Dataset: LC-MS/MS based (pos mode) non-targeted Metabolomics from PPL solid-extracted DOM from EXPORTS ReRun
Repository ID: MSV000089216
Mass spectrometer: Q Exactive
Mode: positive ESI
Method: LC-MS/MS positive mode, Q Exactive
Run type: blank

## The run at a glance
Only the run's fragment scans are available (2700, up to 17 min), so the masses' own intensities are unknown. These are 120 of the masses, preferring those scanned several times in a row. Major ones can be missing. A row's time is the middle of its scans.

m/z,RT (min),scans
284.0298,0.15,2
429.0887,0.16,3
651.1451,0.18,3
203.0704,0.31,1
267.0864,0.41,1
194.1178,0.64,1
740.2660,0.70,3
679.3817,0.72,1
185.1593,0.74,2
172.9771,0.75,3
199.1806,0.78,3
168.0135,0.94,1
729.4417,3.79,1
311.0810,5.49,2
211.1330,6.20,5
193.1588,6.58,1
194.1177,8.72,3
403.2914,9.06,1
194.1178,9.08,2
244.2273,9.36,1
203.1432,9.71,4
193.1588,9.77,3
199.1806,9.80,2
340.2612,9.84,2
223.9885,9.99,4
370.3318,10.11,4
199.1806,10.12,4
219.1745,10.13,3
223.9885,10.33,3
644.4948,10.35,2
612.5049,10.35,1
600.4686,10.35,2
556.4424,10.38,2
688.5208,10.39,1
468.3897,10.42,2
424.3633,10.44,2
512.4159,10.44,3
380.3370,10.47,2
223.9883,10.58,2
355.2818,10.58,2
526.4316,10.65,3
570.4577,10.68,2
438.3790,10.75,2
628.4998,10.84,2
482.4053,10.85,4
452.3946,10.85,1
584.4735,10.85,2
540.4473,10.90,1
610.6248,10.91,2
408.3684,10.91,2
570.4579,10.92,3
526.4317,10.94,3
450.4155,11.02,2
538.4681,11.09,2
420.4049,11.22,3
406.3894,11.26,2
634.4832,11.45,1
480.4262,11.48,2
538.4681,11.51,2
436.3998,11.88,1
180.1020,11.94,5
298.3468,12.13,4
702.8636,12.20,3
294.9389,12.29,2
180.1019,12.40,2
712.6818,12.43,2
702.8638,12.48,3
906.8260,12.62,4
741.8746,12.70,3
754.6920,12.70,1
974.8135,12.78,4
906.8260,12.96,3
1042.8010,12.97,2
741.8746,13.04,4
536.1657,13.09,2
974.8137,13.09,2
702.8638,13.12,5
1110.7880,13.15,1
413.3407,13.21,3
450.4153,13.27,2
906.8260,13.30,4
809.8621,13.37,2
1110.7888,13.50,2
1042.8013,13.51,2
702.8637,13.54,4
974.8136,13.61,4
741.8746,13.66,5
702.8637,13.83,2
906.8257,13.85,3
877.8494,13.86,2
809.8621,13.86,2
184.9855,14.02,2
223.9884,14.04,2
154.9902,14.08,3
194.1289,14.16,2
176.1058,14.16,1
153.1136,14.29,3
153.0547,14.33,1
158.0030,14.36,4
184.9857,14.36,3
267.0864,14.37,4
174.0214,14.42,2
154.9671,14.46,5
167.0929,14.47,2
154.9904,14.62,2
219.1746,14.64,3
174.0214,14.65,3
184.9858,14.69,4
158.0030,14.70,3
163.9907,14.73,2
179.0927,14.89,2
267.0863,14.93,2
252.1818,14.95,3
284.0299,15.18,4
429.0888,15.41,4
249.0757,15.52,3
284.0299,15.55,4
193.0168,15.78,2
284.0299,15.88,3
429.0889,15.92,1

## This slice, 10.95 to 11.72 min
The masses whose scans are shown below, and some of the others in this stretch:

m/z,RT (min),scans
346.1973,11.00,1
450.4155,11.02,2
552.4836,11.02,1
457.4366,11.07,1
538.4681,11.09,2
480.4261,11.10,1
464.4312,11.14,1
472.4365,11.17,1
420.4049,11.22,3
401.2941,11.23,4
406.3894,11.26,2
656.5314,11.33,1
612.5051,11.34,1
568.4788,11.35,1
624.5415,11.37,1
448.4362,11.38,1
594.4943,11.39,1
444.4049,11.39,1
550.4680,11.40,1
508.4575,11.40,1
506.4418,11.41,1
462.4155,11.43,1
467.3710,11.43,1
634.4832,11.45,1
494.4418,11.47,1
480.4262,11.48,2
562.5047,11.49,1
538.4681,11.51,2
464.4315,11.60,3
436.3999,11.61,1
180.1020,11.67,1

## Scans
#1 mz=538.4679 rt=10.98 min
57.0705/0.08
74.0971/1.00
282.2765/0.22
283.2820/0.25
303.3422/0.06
Tentative composition C29H64NO7+. A better scan would help confirm this.

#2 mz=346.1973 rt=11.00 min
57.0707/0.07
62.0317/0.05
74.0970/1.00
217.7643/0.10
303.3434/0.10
Low-mass fragments fit 74.0970 C4H12N+. Candidate ion formulas, none certain: C15H28N3O6+ 0.13. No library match.

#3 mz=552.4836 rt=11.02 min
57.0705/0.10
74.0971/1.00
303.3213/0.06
Low-mass fragments fit 74.0971 C4H12N+, 57.0705 C4H9+. Formula: undetermined. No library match.

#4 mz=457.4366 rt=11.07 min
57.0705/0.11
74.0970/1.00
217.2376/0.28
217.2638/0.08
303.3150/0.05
Low-mass fragments fit 74.0970 C4H12N+, 57.0705 C4H9+. Candidate ion formulas, none certain: C27H57N2O3+ 0.42. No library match.

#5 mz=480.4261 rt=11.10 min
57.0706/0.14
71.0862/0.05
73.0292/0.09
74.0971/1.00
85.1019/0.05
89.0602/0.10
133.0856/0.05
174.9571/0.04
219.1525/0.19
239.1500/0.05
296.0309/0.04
Assigned ions: 85.1019 C6H13+, 73.0292 C3H5O2+, 71.0862 C5H11+, 57.0706 C4H9+. Tentative composition C26H58NO6+. Likely class: Organooxygen compounds.

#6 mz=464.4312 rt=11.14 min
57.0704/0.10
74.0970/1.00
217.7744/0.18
Low-mass fragments fit 74.0970 C4H12N+, 57.0704 C4H9+. Formula: undetermined. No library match.

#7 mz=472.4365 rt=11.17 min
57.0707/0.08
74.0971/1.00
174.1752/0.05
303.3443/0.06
Fragment formulas: 74.0971 C4H12N+, 57.0707 C4H9+. The ion is C28H58NO4+. Likely class: Glycerolipids.

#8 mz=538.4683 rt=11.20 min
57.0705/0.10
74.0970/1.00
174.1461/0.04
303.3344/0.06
Tentative composition C29H64NO7+. A better scan would help confirm this.

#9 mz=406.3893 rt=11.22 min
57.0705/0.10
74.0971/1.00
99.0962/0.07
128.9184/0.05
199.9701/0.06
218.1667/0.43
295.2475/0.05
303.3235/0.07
Low-mass fragments fit 74.0971 C4H12N+, 57.0705 C4H9+. Formula: undetermined. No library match.

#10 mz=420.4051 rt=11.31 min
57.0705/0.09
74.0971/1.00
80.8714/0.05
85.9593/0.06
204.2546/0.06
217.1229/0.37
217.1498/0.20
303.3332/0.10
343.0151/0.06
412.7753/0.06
Low-mass fragments fit 74.0971 C4H12N+, 57.0705 C4H9+. Formula: undetermined. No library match.

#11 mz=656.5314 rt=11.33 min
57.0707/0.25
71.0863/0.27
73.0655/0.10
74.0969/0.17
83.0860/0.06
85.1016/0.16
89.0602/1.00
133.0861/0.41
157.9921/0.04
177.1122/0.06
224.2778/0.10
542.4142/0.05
Assigned ions: 85.1016 C6H13+, 73.0655 C4H9O+, 71.0863 C5H11+, 57.0707 C4H9+. [M+NH4]+ of C34H70O10; a weak lead is CCCCCCCCCCCCCCCCOCCOCCOCCOCCOCCOCCOCCOCCOCCO or something close to it. Likely class: Organooxygen compounds.

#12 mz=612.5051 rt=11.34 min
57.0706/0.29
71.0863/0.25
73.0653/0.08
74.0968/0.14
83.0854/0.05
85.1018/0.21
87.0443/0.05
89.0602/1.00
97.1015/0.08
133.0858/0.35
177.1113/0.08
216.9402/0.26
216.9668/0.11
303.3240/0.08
Assigned ions: 85.1018 C6H13+, 73.0653 C4H9O+, 71.0863 C5H11+, 57.0706 C4H9+. [M+NH4]+ of C32H66O9; a weak lead is CCCCCCCCCCCCOCCOCCOCCOCCOCCOCCOCCOCCOCCCC or something close to it. Likely class: Organooxygen compounds.

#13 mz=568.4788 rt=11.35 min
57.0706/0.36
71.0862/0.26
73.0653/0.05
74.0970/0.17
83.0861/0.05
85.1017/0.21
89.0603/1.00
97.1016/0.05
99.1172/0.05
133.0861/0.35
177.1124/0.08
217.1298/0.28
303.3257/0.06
Fragment formulas: 85.1017 C6H13+, 71.0862 C5H11+, 57.0706 C4H9+. [M+NH4]+ of C30H62O8; a weak lead is CCCCCCCCCCCCCCCCOCCOCCOCCOCCOCCOCCOCCO or something close to it. Likely class: Organooxygen compounds.

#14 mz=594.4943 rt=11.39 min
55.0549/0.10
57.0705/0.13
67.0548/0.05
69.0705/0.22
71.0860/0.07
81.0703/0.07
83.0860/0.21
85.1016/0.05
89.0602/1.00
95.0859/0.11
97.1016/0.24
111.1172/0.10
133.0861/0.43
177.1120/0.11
Assigned product ions: 97.1016 C7H13+, 95.0859 C7H11+, 83.0860 C6H11+, 69.0705 C5H9+, 57.0705 C4H9+, 55.0549 C4H7+. [M+NH4]+ of C32H64O8; a weak lead is CCCCCCCCC=CCCCCCCCCOCCOCCOCCOCCOCCOCCOCCO or something close to it. Likely class: Organooxygen compounds.

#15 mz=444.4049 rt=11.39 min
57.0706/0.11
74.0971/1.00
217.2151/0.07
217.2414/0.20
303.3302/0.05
Tentative composition C26H54NO4+. This ion alone may not settle the call.

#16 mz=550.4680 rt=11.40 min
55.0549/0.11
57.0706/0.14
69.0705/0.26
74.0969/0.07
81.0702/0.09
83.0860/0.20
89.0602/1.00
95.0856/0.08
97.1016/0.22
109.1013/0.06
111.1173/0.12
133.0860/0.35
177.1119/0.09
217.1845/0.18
Fragment formulas: 97.1016 C7H13+, 69.0705 C5H9+. [M+NH4]+ of C30H60O7; a weak lead is CCCCCCCCC=CCCCCCCCCOCCOCCOCCOCCOCCOCCO or something close to it. Likely class: Organooxygen compounds.

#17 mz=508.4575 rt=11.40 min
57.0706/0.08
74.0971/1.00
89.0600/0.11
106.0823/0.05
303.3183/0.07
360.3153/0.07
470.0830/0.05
Low-mass fragments fit 89.0600 C4H9O2+, 74.0971 C4H12N+. Formula: undetermined. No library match.

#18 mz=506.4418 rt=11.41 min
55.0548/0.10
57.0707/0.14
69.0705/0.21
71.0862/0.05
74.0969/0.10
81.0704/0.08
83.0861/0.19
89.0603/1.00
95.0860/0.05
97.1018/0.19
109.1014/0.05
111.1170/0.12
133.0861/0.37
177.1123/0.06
Assigned product ions: 97.1018 C7H13+, 83.0861 C6H11+, 69.0705 C5H9+, 57.0707 C4H9+. [M+NH4]+ of C28H56O6; a weak lead is CCCCCCCCC=CCCCCCCCCOCCOCCOCCOCCOCCO or something close to it. Likely class: Organooxygen compounds.

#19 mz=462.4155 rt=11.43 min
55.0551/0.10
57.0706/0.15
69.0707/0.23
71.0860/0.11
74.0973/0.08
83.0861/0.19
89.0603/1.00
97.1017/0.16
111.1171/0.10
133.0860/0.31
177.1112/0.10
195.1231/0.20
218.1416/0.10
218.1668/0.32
Assigned ions: 195.1231 C8H19O5+, 97.1017 C7H13+, 83.0861 C6H11+, 71.0860 C5H11+, 69.0707 C5H9+, 57.0706 C4H9+. [M+NH4]+ of C26H52O5; a weak lead is 2-[2-[2-(2-octadec-9-enoxyethoxy)ethoxy]ethoxy]ethanol, CCCCCCCCC=CCCCCCCCCOCCOCCOCCOCCO or something close to it. Likely class: Organooxygen compounds.

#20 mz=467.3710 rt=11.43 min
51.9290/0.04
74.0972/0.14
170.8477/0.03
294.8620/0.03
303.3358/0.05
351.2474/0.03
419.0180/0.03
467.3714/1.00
Elutes with scan 19, and the two masses fit one molecule, C26H52O5, as [M+NH4]+ there and [M+Na]+ here. The ion is then C26H52NaO5+.

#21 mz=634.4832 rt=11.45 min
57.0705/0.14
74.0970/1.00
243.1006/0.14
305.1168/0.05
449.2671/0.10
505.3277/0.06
Low-mass fragments fit 74.0970 C4H12N+, 57.0705 C4H9+. Formula: undetermined. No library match.

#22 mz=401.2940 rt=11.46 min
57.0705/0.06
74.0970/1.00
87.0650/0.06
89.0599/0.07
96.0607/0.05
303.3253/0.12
Low-mass fragments fit 89.0599 C4H9O2+, 74.0970 C4H12N+, 57.0705 C4H9+. Formula: undetermined. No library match.

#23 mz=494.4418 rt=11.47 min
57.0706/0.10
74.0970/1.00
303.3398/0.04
Tentative composition C27H60NO6+. This ion alone may not settle the call.

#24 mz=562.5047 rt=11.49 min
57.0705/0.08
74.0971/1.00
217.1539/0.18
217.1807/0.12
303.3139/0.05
Candidate ion formulas, none certain: C32H68NO6+ 0.67. If C32H68NO6+: fragment formulas: 217.1807 C12H25O3+, 57.0705 C4H9+. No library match.

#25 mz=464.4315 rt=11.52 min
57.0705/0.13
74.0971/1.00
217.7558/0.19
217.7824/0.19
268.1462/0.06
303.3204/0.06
Low-mass fragments fit 74.0971 C4H12N+, 57.0705 C4H9+. Formula: undetermined. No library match.

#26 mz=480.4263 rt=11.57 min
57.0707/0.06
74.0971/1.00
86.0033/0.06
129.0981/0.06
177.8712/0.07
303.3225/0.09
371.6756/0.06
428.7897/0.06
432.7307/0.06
The ion is C26H58NO6+. Likely class: Organooxygen compounds. A better scan would help confirm this.

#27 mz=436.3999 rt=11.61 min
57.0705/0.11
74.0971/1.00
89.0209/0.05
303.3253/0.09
Tentative composition C24H54NO5+. A better scan would help confirm this.

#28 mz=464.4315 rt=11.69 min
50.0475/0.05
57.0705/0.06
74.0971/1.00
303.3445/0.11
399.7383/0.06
Low-mass fragments fit 74.0971 C4H12N+, 57.0705 C4H9+. Formula: undetermined. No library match.

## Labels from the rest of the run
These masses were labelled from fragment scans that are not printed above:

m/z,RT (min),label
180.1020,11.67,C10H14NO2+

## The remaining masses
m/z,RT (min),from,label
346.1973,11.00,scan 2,unknown
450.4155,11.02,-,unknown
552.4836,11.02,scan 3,unknown
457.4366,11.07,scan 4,unknown
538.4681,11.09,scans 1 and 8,tentatively C29H64NO7+
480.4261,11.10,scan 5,tentatively C26H58NO6+
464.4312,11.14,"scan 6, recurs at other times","unknown (perhaps background, or a peak's tail)"
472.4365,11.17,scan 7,C28H58NO4+
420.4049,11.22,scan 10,unknown
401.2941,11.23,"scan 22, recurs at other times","unknown (perhaps background, or a peak's tail)"
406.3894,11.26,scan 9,unknown
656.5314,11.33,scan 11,"tentatively CCCCCCCCCCCCCCCCOCCOCCOCCOCCOCCOCCOCCOCCOCCO or an isomer, C34H70O10 [M+NH4]+, usually a lab contaminant"
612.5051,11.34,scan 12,"tentatively CCCCCCCCCCCCOCCOCCOCCOCCOCCOCCOCCOCCOCCCC or an isomer, C32H66O9 [M+NH4]+, usually a lab contaminant"
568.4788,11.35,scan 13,"tentatively CCCCCCCCCCCCCCCCOCCOCCOCCOCCOCCOCCOCCO or an isomer, C30H62O8 [M+NH4]+, usually a lab contaminant"
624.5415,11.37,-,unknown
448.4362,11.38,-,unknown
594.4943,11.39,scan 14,"tentatively CCCCCCCCC=CCCCCCCCCOCCOCCOCCOCCOCCOCCOCCO or an isomer, C32H64O8 [M+NH4]+, usually a lab contaminant"
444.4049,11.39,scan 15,tentatively C26H54NO4+
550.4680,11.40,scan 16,"tentatively CCCCCCCCC=CCCCCCCCCOCCOCCOCCOCCOCCOCCO or an isomer, C30H60O7 [M+NH4]+, usually a lab contaminant"
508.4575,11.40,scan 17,unknown
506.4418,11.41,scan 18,"tentatively CCCCCCCCC=CCCCCCCCCOCCOCCOCCOCCOCCO or an isomer, C28H56O6 [M+NH4]+, usually a lab contaminant"
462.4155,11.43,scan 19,"tentatively 2-[2-[2-(2-octadec-9-enoxyethoxy)ethoxy]ethoxy]ethanol or an isomer, C26H52O5 [M+NH4]+, usually a lab contaminant"
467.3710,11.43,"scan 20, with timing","probably [M+Na]+ of the molecule that gives 462.4155 (C26H52O5), usually a lab contaminant"
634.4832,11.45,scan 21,unknown
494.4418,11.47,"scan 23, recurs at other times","tentatively C27H60NO6+ (perhaps background, or a peak's tail)"
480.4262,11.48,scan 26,probably C26H58NO6+
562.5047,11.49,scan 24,unknown
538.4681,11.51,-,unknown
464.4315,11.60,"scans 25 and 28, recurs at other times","unknown (perhaps background, or a peak's tail)"
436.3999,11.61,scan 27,tentatively C24H54NO5+

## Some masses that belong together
- At 11.43 min, 2 masses probably come from one molecule, tentatively 2-[2-[2-(2-octadec-9-enoxyethoxy)ethoxy]ethoxy]ethanol or an isomer (C26H52O5), usually a lab contaminant: 462.4155 [M+NH4]+ and 467.3710 [M+Na]+.